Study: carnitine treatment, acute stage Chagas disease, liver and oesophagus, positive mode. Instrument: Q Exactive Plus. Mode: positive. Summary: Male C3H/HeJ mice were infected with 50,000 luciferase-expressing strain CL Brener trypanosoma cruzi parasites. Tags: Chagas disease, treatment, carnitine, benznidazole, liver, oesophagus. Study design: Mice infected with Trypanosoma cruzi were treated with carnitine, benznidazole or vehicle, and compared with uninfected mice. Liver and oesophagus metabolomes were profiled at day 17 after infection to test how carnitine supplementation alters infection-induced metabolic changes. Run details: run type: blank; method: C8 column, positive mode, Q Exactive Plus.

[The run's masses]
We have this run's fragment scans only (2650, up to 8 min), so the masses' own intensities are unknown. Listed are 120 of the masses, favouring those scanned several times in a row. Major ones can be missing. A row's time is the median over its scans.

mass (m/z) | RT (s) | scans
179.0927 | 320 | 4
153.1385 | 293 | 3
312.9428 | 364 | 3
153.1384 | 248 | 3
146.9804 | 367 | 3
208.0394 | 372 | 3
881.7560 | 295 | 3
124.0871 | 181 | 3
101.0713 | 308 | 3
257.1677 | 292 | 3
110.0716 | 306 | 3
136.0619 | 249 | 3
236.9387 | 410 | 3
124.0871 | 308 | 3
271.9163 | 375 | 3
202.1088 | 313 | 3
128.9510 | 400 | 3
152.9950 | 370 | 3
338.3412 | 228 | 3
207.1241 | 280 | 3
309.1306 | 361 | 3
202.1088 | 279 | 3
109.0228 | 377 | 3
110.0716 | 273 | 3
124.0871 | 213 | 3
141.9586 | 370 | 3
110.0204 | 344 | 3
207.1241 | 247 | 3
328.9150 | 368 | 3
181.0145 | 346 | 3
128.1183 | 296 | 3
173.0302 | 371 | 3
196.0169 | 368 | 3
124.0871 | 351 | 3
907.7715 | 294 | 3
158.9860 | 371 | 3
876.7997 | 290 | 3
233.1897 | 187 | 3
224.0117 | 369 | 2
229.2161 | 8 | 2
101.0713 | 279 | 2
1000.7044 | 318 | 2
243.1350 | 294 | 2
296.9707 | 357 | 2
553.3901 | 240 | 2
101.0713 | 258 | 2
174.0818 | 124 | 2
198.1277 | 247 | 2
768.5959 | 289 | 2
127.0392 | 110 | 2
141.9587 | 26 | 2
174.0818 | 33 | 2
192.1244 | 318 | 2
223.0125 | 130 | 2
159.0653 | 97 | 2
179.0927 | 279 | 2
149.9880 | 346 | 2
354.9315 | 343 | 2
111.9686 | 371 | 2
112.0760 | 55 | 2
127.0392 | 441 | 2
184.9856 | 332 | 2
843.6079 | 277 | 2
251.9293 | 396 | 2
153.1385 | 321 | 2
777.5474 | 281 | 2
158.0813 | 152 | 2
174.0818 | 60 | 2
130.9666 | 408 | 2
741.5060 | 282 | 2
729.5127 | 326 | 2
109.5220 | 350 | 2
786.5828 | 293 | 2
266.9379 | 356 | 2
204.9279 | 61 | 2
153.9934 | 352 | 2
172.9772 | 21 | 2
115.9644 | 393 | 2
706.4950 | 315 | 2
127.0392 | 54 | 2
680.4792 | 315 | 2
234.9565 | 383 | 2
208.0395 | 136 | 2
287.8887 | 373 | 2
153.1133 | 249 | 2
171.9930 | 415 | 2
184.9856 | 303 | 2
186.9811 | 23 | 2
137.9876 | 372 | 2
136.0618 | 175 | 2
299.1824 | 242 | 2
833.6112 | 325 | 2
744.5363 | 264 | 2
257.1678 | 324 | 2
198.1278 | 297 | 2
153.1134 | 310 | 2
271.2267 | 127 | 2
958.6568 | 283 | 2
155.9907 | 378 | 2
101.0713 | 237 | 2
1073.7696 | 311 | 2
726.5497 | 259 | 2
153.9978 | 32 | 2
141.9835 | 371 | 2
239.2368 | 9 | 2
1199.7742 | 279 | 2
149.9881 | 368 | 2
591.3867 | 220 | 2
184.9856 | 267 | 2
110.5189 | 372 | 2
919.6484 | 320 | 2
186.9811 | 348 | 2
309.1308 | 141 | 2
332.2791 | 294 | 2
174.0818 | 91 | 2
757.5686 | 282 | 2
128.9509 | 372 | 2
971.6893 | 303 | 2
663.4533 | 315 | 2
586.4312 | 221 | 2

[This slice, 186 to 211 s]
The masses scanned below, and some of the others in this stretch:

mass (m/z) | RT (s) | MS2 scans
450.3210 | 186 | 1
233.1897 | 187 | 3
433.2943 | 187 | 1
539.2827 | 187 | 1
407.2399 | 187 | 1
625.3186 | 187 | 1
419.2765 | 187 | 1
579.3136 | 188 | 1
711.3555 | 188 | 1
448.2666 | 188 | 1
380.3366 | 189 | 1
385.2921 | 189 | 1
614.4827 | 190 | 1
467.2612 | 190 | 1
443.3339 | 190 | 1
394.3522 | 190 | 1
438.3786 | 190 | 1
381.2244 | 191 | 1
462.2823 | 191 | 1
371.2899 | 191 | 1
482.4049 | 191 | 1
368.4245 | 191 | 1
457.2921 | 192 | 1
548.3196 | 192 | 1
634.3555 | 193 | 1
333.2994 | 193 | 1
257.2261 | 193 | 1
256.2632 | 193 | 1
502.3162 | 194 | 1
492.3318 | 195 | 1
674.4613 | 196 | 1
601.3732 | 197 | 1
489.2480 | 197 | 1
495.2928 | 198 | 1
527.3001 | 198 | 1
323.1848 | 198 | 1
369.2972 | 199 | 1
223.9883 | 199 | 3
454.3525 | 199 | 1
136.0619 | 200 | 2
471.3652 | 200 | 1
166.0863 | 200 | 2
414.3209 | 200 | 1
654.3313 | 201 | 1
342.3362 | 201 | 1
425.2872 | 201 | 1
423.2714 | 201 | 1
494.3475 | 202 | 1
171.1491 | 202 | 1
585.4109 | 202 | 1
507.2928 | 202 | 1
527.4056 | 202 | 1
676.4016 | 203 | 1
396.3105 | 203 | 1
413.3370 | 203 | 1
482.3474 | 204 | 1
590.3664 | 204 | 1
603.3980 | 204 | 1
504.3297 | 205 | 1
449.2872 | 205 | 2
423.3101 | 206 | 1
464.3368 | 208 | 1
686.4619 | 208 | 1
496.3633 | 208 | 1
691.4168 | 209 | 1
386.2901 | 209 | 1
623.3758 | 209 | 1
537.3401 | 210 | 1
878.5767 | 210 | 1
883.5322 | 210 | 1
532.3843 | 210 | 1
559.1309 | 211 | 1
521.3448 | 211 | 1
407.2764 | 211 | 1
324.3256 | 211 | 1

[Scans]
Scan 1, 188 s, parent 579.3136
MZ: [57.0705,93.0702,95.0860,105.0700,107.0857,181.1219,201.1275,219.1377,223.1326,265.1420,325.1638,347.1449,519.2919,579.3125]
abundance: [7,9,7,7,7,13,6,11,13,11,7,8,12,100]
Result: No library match. Ranked ion formulas (unconfirmed): C29H48NaO10+, score 0.23; C26H47N2O12+, score 0.08. Neutral losses: C2H4O2 to 519.2919. Small ions: 107.0857 C8H11+, 105.0700 C8H9+, 95.0860 C7H11+, 93.0702 C7H9+, 57.0705 C4H9+.

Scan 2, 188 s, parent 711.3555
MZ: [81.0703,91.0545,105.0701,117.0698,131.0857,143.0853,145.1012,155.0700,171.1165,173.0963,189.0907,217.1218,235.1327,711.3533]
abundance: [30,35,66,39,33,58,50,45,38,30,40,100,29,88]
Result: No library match. Ranked ion formulas (unconfirmed): C31H55N2O16+, score 0.17; C36H55O14+, score 0.15. Small ions: 171.1165 C13H15+, 145.1012 C11H13+, 143.0853 C11H11+, 131.0857 C10H11+, 117.0698 C9H9+, 105.0701 C8H9+, 91.0545 C7H7+, 81.0703 C6H9+. Commonly read as 91.0545 (benzyl or tropylium), though other structures fit.

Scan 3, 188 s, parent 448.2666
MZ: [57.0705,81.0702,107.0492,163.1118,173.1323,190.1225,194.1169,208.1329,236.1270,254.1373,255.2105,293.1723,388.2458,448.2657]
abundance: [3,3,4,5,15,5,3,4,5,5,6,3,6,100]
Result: Composition C23H39NNaO6+; not identified further. This ion alone may not settle the call. (p = 0.94).
Fragment ions: m/z 57.0705 C4H9+; m/z 81.0702 C6H9+; m/z 107.0492 C7H7O+; m/z 163.1118 C11H15O+; m/z 173.1323 C13H17+; m/z 190.1225 C12H16NO+; m/z 194.1169 C11H16NO2+; m/z 208.1329 C12H18NO2+; m/z 254.1373 C11H21NNaO4+ (C12H18O2 lost); m/z 255.2105 C19H27+; m/z 293.1723 C15H26NaO4+ (C8H13NO2 lost); m/z 388.2458 C21H35NNaO4+ (C2H4O2 lost); m/z 448.2657 C23H39NNaO6+ precursor

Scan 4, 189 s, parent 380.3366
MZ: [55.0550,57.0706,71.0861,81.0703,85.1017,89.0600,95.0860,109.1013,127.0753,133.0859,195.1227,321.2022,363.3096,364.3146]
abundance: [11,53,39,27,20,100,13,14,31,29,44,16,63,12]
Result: [M+NH4]+ of C20H42O5; probably 3,6,9,12-Tetraoxatetracosan-1-ol, CCCCCCCCCCCCOCCOCCOCCOCCO or a near isomer. (p = 0.73).
Fragment ions: m/z 55.0550 C4H7+; m/z 57.0706 C4H9+; m/z 71.0861 C5H11+; m/z 81.0703 C6H9+; m/z 85.1017 C6H13+; m/z 95.0860 C7H11+; m/z 109.1013 C8H13+; m/z 127.0753 C7H11O2+; m/z 195.1227 C8H19O5+ (C12H27N lost); m/z 363.3096 C20H43O5+ (NH3 lost)

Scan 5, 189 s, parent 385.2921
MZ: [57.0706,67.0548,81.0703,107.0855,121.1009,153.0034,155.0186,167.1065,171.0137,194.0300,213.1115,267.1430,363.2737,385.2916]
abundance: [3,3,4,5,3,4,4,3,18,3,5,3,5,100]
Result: Comes out with scan 4, and together they fit one molecule, C20H42O5, as [M+NH4]+ there and [M+Na]+ here. That would make the ion C20H42NaO5+.

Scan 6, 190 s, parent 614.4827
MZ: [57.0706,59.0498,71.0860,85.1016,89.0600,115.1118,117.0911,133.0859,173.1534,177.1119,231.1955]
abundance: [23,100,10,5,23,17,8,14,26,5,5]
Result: Ion C31H68NO10+, likely [M+NH4]+ of C31H64O10; structure open. (p = 0.93).
Fragment ions: m/z 57.0706 C4H9+; m/z 59.0498 C3H7O+; m/z 71.0860 C5H11+; m/z 85.1016 C6H13+; m/z 89.0600 C4H9O2+; m/z 115.1118 C7H15O+; m/z 117.0911 C6H13O2+; m/z 133.0859 C6H13O3+; m/z 173.1534 C10H21O2+; m/z 177.1119 C8H17O4+; m/z 231.1955 C13H27O3+
Chance of each structure for C31H64O10 [M+NH4]+: CCCCOCC(C)OCC(C)OCC(C)OCC(C)OCC(C)OCC(C)OCC(C)OCC(C)OCC(C)O, p=0.46; CCCCOC(C)COC(C)COC(C)COC(C)COC(C)COC(C)COC(C)COC(C)COC(C)CO, p=0.09; other, p=0.45

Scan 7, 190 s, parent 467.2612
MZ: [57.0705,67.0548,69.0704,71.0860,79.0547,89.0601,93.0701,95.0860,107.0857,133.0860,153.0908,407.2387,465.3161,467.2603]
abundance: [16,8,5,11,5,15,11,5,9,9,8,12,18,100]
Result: Tentative composition C23H40NaO8+. The call may need more than this one scan. (p = 0.65).
Fragment ions: m/z 57.0705 C4H9+; m/z 67.0548 C5H7+; m/z 69.0704 C5H9+; m/z 71.0860 C5H11+; m/z 79.0547 C6H7+; m/z 89.0601 C4H9O2+; m/z 93.0701 C7H9+; m/z 95.0860 C7H11+; m/z 107.0857 C8H11+; m/z 133.0860 C6H13O3+; m/z 153.0908 C9H13O2+; m/z 407.2387 C21H36NaO6+ (C2H4O2 lost); m/z 467.2603 C23H40NaO8+ precursor

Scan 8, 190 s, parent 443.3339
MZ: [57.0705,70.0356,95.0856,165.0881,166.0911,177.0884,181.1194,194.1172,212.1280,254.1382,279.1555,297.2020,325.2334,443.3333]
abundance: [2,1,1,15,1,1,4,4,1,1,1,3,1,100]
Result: Ion C23H48NaO6+, likely [M+Na]+ of C23H48O6; structure open. (p = 0.92). Class: Organooxygen compounds. This ion alone may not settle the call.
Fragment ions: m/z 57.0705 C4H9+; m/z 95.0856 C7H11+; m/z 181.1194 C9H18NaO2+; m/z 325.2334 C17H34NaO4+ (C6H14O2 lost); m/z 443.3333 C23H48NaO6+ precursor

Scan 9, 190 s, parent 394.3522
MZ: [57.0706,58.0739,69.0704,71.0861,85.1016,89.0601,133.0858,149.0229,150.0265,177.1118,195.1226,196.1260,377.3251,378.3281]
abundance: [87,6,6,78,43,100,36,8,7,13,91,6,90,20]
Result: Ion C21H48NO5+, likely [M+NH4]+ of C21H44O5; structure open. (p = 0.98). Class: Organooxygen compounds.
Fragment ions: m/z 57.0706 C4H9+; m/z 69.0704 C5H9+; m/z 71.0861 C5H11+; m/z 85.1016 C6H13+; m/z 195.1226 C8H19O5+ (C13H29N lost); m/z 377.3251 C21H45O5+ (NH3 lost)

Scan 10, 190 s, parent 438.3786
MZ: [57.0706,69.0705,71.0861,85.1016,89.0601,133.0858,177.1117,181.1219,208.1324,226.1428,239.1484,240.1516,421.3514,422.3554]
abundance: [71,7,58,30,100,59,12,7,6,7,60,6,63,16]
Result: Appears at about the same time as scan 8, and the two masses fit one molecule, C23H48O6, as [M+Na]+ there and [M+NH4]+ here. That would make the ion C23H52NO6+.
Fragment ions: m/z 57.0706 C4H9+; m/z 69.0705 C5H9+; m/z 71.0861 C5H11+; m/z 85.1016 C6H13+; m/z 181.1219 C11H17O2+; m/z 239.1484 C10H23O6+ (C13H29N lost); m/z 421.3514 C23H49O6+ (NH3 lost)

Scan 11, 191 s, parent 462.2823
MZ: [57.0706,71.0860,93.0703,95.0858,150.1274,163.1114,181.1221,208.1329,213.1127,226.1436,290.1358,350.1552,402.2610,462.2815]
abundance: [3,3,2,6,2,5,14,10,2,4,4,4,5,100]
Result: Tentative composition C24H41NNaO6+. (p = 0.51).
Fragment ions: m/z 57.0706 C4H9+; m/z 71.0860 C5H11+; m/z 93.0703 C7H9+; m/z 95.0858 C7H11+; m/z 150.1274 C10H16N+; m/z 163.1114 C11H15O+; m/z 181.1221 C11H17O2+; m/z 208.1329 C12H18NO2+; m/z 213.1127 C11H17O4+; m/z 226.1436 C12H20NO3+; m/z 290.1358 C14H21NNaO4+ (C10H20O2 lost); m/z 402.2610 C22H37NNaO4+ (C2H4O2 lost); m/z 462.2815 C24H41NNaO6+ precursor

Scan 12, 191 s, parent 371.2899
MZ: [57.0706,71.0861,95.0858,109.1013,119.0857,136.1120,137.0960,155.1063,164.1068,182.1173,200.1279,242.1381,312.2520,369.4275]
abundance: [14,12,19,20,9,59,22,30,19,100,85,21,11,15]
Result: Composition C20H39N2O4+; not identified further. (p = 1.00).
Fragment ions: m/z 57.0706 C4H9+; m/z 71.0861 C5H11+; m/z 95.0858 C7H11+; m/z 109.1013 C8H13+; m/z 119.0857 C9H11+; m/z 136.1120 C9H14N+; m/z 137.0960 C9H13O+; m/z 155.1063 C9H15O2+; m/z 164.1068 C10H14NO+; m/z 182.1173 C10H16NO2+ (C10H23NO2 lost); m/z 200.1279 C10H18NO3+ (C10H21NO lost); m/z 242.1381 C12H20NO4+ (C8H19N lost); m/z 312.2520 C18H34NO3+ (C2H5NO lost)

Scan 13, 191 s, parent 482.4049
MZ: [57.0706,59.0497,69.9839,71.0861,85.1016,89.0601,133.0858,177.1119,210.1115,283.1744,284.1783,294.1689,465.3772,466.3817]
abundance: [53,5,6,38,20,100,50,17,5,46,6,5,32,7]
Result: Ion C25H56NO7+, likely [M+NH4]+ of C25H52O7; structure open. (p = 0.99). Class: Organooxygen compounds.
Fragment ions: m/z 57.0706 C4H9+; m/z 59.0497 C3H7O+; m/z 71.0861 C5H11+; m/z 85.1016 C6H13+; m/z 283.1744 C12H27O7+ (C13H29N lost); m/z 465.3772 C25H53O7+ (NH3 lost)

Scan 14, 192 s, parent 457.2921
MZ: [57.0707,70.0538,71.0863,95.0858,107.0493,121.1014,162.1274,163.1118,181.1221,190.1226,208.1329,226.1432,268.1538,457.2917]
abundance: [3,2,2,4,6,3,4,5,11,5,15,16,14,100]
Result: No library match. Ranked ion formulas (unconfirmed): C23H41N2O7+, score 0.09. Small ions: 162.1274 C11H16N+, 121.1014 C9H13+, 107.0493 C7H7O+, 95.0858 C7H11+, 71.0863 C5H11+, 57.0707 C4H9+.

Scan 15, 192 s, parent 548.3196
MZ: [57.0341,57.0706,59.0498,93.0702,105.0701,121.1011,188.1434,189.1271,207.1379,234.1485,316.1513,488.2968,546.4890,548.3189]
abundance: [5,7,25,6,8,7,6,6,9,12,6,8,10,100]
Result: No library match. No confident formula. Neutral losses: C2H4O2 to 488.2968. Small ions: 121.1011 C9H13+, 105.0701 C8H9+, 93.0702 C7H9+, 59.0498 C3H7O+, 57.0706 C4H9+, 57.0341 C3H5O+.

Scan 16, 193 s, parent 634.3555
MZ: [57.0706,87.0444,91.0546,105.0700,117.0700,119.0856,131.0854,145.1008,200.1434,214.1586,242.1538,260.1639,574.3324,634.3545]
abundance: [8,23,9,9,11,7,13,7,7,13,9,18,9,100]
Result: Tentative composition C30H48N7O8+. The call may need more than this one scan. (p = 0.58).
Fragment ions: m/z 57.0706 C4H9+; m/z 87.0444 C4H7O2+; m/z 91.0546 C7H7+; m/z 105.0700 C8H9+; m/z 117.0700 C9H9+; m/z 119.0856 C9H11+; m/z 131.0854 C10H11+; m/z 145.1008 C11H13+; m/z 200.1434 C14H18N+; m/z 214.1586 C15H20N+; m/z 242.1538 C16H20NO+; m/z 260.1639 C16H22NO2+; m/z 574.3324 C28H44N7O6+ (C2H4O2 lost); m/z 634.3545 C30H48N7O8+ precursor

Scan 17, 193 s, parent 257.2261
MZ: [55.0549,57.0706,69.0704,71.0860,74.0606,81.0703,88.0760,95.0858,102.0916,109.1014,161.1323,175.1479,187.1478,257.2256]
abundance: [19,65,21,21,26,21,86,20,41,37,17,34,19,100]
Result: Tentative composition C19H29+. May be an in-source fragment. (p = 0.87).
Fragment ions: m/z 55.0549 C4H7+; m/z 57.0706 C4H9+; m/z 69.0704 C5H9+ (C14H20 lost); m/z 71.0860 C5H11+ (C14H18 lost); m/z 81.0703 C6H9+ (C13H20 lost); m/z 95.0858 C7H11+ (C12H18 lost); m/z 109.1014 C8H13+ (C11H16 lost); m/z 161.1323 C12H17+ (C7H12 lost); m/z 175.1479 C13H19+ (C6H10 lost); m/z 187.1478 C14H19+ (C5H10 lost); m/z 257.2256 C19H29+ precursor

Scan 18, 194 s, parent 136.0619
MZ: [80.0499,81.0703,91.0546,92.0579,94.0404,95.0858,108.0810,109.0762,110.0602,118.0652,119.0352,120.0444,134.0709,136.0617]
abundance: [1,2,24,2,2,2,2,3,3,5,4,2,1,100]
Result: Tentative composition C5H6N5+.

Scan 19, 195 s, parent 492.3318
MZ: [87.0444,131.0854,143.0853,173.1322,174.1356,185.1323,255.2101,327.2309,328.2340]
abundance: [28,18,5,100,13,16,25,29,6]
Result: Ion C28H46NO6+, likely [M+NH4]+ of C28H42O6; structure open. (p = 0.97). Class: Prenol lipids.
Fragment ions: m/z 87.0444 C4H7O2+; m/z 131.0854 C10H11+; m/z 143.0853 C11H11+; m/z 173.1322 C13H17+; m/z 185.1323 C14H17+; m/z 255.2101 C19H27+; m/z 327.2309 C22H31O2+ (C6H15NO4 lost)
Chance of each structure for C28H42O6 [M+NH4]+: CC(=O)OCCOCCOCCOC(=O)C1(C)CCCC2(C)c3ccc(C(C)C)cc3CCC12 (in silico), p=0.21; other, p=0.79

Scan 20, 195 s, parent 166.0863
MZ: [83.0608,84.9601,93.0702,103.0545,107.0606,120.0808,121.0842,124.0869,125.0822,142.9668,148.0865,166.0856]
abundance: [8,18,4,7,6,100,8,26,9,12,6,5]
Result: [M+H]+ of C9H11NO2; probably Phenylalanine, NC(Cc1ccccc1)C(=O)O or a near isomer. (p = 0.71). Class: Carboxylic acids and derivatives.
Fragment ions: m/z 93.0702 C7H9+ (C2H3NO2 lost); m/z 103.0545 C8H7+ (CH5NO2 lost); m/z 120.0808 C8H10N+ (CH2O2 lost); m/z 166.0856 C9H12NO2+ precursor
Chance of each structure for C9H11NO2 [M+H]+: Phenylalanine, NC(Cc1ccccc1)C(=O)O, p=0.42; other, p=0.58

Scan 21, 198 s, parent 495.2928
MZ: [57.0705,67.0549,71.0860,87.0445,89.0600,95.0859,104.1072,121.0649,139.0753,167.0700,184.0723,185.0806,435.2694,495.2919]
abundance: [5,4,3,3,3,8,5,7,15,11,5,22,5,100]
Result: Tentative composition C25H44NaO8+. (p = 0.66).
Fragment ions: m/z 57.0705 C4H9+; m/z 67.0549 C5H7+; m/z 71.0860 C5H11+; m/z 87.0445 C4H7O2+; m/z 89.0600 C4H9O2+; m/z 95.0859 C7H11+; m/z 121.0649 C8H9O+; m/z 139.0753 C8H11O2+; m/z 167.0700 C9H11O3+; m/z 185.0806 C9H13O4+; m/z 495.2919 C25H44NaO8+ precursor

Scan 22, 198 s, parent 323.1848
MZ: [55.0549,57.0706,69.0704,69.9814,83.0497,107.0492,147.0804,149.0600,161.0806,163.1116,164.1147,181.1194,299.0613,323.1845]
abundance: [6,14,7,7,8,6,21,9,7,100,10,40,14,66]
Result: Tentative composition C18H27O5+. (p = 0.52).
Fragment ions: m/z 55.0549 C4H7+; m/z 57.0706 C4H9+; m/z 69.0704 C5H9+; m/z 83.0497 C5H7O+; m/z 107.0492 C7H7O+; m/z 147.0804 C10H11O+ (C8H16O4 lost); m/z 149.0600 C9H9O2+ (C9H18O3 lost); m/z 161.0806 C7H13O4+ (C11H14O lost); m/z 163.1116 C11H15O+ (C7H12O4 lost); m/z 323.1845 C18H27O5+ precursor

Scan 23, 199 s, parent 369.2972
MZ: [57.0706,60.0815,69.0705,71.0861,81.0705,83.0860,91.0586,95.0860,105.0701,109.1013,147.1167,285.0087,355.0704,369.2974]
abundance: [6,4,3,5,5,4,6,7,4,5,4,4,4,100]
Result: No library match. No confident formula. Small ions: 147.1167 C11H15+, 109.1013 C8H13+, 105.0701 C8H9+, 95.0860 C7H11+, 83.0860 C6H11+, 81.0705 C6H9+, 71.0861 C5H11+, 69.0705 C5H9+, 60.0815 C3H10N+, 57.0706 C4H9+.

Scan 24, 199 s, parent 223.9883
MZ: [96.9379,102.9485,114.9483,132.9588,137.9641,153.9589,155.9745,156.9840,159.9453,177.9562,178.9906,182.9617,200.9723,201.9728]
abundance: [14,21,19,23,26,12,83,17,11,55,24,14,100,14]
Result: Reads as inorganic or metal-containing ion. (p = 0.80)

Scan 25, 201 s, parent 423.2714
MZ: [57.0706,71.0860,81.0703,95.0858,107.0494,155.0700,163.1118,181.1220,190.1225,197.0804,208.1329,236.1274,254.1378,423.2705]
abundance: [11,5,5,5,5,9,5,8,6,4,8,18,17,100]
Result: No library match. No confident formula. Small ions: 107.0494 C7H7O+, 95.0858 C7H11+, 81.0703 C6H9+, 71.0860 C5H11+, 57.0706 C4H9+.

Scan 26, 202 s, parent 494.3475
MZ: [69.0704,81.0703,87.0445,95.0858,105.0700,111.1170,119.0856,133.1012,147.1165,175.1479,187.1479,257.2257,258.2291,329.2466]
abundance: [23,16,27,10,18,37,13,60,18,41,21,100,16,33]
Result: Tentative composition C28H48NO6+. (p = 0.85).
Fragment ions: m/z 69.0704 C5H9+; m/z 81.0703 C6H9+; m/z 87.0445 C4H7O2+; m/z 95.0858 C7H11+; m/z 105.0700 C8H9+; m/z 111.1170 C8H15+; m/z 119.0856 C9H11+; m/z 133.1012 C10H13+; m/z 147.1165 C11H15+; m/z 175.1479 C13H19+; m/z 187.1479 C14H19+; m/z 257.2257 C19H29+; m/z 329.2466 C22H33O2+ (C6H15NO4 lost)

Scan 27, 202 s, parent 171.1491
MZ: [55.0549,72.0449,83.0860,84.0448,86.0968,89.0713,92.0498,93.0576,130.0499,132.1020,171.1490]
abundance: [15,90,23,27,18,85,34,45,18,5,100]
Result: Ion C9H19N2O+, likely [M+H]+ of C9H18N2O; structure open. (p = 0.90).
Fragment ions: m/z 55.0549 C4H7+ (C5H12N2O lost); m/z 72.0449 C3H6NO+ (C6H13N lost); m/z 83.0860 C6H11+ (C3H8N2O lost); m/z 84.0448 C4H6NO+ (C5H13N lost); m/z 86.0968 C5H12N+ (C4H7NO lost); m/z 89.0713 C3H9N2O+ (C6H10 lost); m/z 92.0498 C6H6N+; m/z 93.0576 C6H7N+•; m/z 171.1490 C9H19N2O+ precursor
Chance of each structure for C9H18N2O [M+H]+: 3-Cyclohexyl-1,1-dimethylurea, CN(C)C(=O)NC1CCCCC1, p=0.36; other, p=0.64

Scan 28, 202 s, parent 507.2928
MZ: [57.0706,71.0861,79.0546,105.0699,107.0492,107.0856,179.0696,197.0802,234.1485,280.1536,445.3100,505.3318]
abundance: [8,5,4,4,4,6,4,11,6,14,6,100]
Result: Tentative composition C26H44NaO8+. Some main peaks are unassigned, so the spectrum may be mixed.

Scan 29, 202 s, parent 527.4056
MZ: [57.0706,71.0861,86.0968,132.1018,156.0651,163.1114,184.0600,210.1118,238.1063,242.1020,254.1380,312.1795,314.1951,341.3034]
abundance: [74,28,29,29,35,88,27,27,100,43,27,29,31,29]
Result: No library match. Ranked ion formulas (unconfirmed): C29H55N2O6+, score 0.56. Assuming C29H55N2O6+: fragment formulas: 341.3034 C21H41O3+, 314.1951 C16H28NO5+, 312.1795 C16H26NO5+, 254.1380 C13H20NO4+, 242.1020 C11H16NO5+, 238.1063 C12H16NO4+, 210.1118 C11H16NO3+, 184.0600 C8H10NO4+, 163.1114 C11H15O+, 156.0651 C7H10NO3+, 132.1018 C6H14NO2+, 86.0968 C5H12N+, 71.0861 C5H11+, 57.0706 C4H9+.

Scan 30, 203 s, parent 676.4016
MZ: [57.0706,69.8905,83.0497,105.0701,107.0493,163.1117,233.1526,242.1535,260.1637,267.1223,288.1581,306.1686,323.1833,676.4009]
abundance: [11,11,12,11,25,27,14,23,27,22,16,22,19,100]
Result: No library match. No confident formula. Small ions: 107.0493 C7H7O+, 105.0701 C8H9+, 83.0497 C5H7O+, 57.0706 C4H9+.

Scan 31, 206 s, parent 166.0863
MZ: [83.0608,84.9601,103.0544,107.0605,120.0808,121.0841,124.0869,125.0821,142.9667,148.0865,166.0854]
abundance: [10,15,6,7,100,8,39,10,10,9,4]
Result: Likely Phenylalanine, NC(Cc1ccccc1)C(=O)O (C9H11NO2, [M+H]+). (p = 0.87). Class: Carboxylic acids and derivatives.
Fragment ions: m/z 103.0544 C8H7+ (CH5NO2 lost); m/z 120.0808 C8H10N+ phenylalanine immonium; m/z 166.0854 C9H12NO2+ precursor
Chance of each structure for C9H11NO2 [M+H]+: Phenylalanine, NC(Cc1ccccc1)C(=O)O, p=0.87; other, p=0.13

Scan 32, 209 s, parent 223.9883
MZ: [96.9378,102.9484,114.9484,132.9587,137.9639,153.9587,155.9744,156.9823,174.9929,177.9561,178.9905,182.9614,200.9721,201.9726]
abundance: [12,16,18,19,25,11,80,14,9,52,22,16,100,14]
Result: Reads as inorganic or metal-containing ion. (p = 0.80)

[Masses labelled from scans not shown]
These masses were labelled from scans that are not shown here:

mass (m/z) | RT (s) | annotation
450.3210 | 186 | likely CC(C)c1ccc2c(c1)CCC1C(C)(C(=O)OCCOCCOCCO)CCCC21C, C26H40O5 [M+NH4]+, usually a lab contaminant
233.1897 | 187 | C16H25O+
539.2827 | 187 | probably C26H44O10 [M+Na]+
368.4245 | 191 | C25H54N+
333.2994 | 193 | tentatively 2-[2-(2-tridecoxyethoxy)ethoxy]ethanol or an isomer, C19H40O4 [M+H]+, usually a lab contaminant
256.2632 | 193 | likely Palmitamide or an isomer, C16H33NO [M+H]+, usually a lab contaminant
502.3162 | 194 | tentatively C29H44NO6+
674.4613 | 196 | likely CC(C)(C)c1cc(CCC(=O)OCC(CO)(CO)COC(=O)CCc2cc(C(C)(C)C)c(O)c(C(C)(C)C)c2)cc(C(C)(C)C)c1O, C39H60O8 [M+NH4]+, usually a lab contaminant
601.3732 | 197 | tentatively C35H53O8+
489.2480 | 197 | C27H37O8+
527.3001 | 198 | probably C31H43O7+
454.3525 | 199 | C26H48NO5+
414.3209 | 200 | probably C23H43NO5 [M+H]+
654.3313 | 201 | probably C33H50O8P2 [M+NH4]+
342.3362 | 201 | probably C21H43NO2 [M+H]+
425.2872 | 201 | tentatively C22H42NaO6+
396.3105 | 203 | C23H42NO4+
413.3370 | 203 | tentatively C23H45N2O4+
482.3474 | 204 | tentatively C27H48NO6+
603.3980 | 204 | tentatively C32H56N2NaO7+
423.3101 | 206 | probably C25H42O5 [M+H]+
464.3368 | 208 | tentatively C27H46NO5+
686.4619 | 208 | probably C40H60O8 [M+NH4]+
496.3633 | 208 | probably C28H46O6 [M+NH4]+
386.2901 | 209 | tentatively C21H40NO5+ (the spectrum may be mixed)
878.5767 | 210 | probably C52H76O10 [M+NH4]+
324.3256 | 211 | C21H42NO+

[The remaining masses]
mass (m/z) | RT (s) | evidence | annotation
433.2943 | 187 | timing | probably [M+H]+ of the molecule that gives 450.3210 (C26H40O5), usually a lab contaminant
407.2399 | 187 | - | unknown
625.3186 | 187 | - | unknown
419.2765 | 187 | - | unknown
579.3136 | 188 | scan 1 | unknown
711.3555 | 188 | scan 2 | unknown
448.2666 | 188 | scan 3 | probably C23H39NNaO6+
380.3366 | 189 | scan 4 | likely 3,6,9,12-Tetraoxatetracosan-1-ol or an isomer, C20H42O5 [M+NH4]+, usually a lab contaminant
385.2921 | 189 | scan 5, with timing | probably [M+Na]+ of the molecule that gives 380.3366 (likely 3,6,9,12-Tetraoxatetracosan-1-ol or an isomer), usually a lab contaminant
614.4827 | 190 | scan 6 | probably C31H64O10 [M+NH4]+
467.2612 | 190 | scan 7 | tentatively C23H40NaO8+
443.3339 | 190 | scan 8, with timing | probably [M+Na]+ of the molecule that gives 438.3786 (C23H48O6)
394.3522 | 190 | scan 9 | probably C21H44O5 [M+NH4]+
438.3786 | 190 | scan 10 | probably C23H48O6 [M+NH4]+
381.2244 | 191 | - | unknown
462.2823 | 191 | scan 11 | tentatively C24H41NNaO6+
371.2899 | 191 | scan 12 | C20H39N2O4+
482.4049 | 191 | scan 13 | probably C25H52O7 [M+NH4]+
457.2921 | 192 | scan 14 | unknown
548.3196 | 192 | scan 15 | unknown
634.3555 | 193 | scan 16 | tentatively C30H48N7O8+
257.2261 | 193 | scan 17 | tentatively C19H29+
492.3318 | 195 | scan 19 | probably C28H42O6 [M+NH4]+
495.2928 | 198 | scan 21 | tentatively C25H44NaO8+
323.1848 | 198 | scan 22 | tentatively C18H27O5+
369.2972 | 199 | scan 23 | unknown
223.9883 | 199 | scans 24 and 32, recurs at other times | probably an inorganic or metal-containing ion (perhaps background, or a peak's tail)
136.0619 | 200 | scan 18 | tentatively C5H6N5+
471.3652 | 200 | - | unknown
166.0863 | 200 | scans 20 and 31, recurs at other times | likely Phenylalanine or an isomer, C9H11NO2 [M+H]+ (perhaps background, or a peak's tail)
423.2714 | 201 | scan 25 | unknown
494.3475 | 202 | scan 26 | tentatively C28H48NO6+
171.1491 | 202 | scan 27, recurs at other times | probably C9H18N2O [M+H]+ (perhaps background, or a peak's tail)
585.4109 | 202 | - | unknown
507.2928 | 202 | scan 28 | tentatively C26H44NaO8+ (the spectrum may be mixed)
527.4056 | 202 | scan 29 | unknown
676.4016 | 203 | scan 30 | unknown
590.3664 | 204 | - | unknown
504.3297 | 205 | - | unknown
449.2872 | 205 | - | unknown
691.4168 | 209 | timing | probably [M+Na]+ of the molecule that gives 686.4619 (C40H60O8)
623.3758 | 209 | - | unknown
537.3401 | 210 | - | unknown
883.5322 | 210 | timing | probably [M+Na]+ of the molecule that gives 878.5767 (C52H76O10)
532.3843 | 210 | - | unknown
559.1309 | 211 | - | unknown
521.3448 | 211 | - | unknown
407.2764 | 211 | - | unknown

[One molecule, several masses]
- At 186 s, 2 masses probably come from one molecule, likely CC(C)c1ccc2c(c1)CCC1C(C)(C(=O)OCCOCCOCCO)CCCC21C (C26H40O5), usually a lab contaminant: 450.3210 [M+NH4]+ and 433.2943 [M+H]+.
- At 189 s, 2 masses probably come from one molecule, likely 3,6,9,12-Tetraoxatetracosan-1-ol or an isomer (C20H42O5), usually a lab contaminant: 380.3366 [M+NH4]+ and 385.2921 [M+Na]+.
- At 190 s, 2 masses probably come from one molecule, C23H48O6: 438.3786 [M+NH4]+ and 443.3339 [M+Na]+.
- At 208 s, 2 masses probably come from one molecule, C40H60O8: 686.4619 [M+NH4]+ and 691.4168 [M+Na]+.
- At 210 s, 2 masses probably come from one molecule, C52H76O10: 878.5767 [M+NH4]+ and 883.5322 [M+Na]+.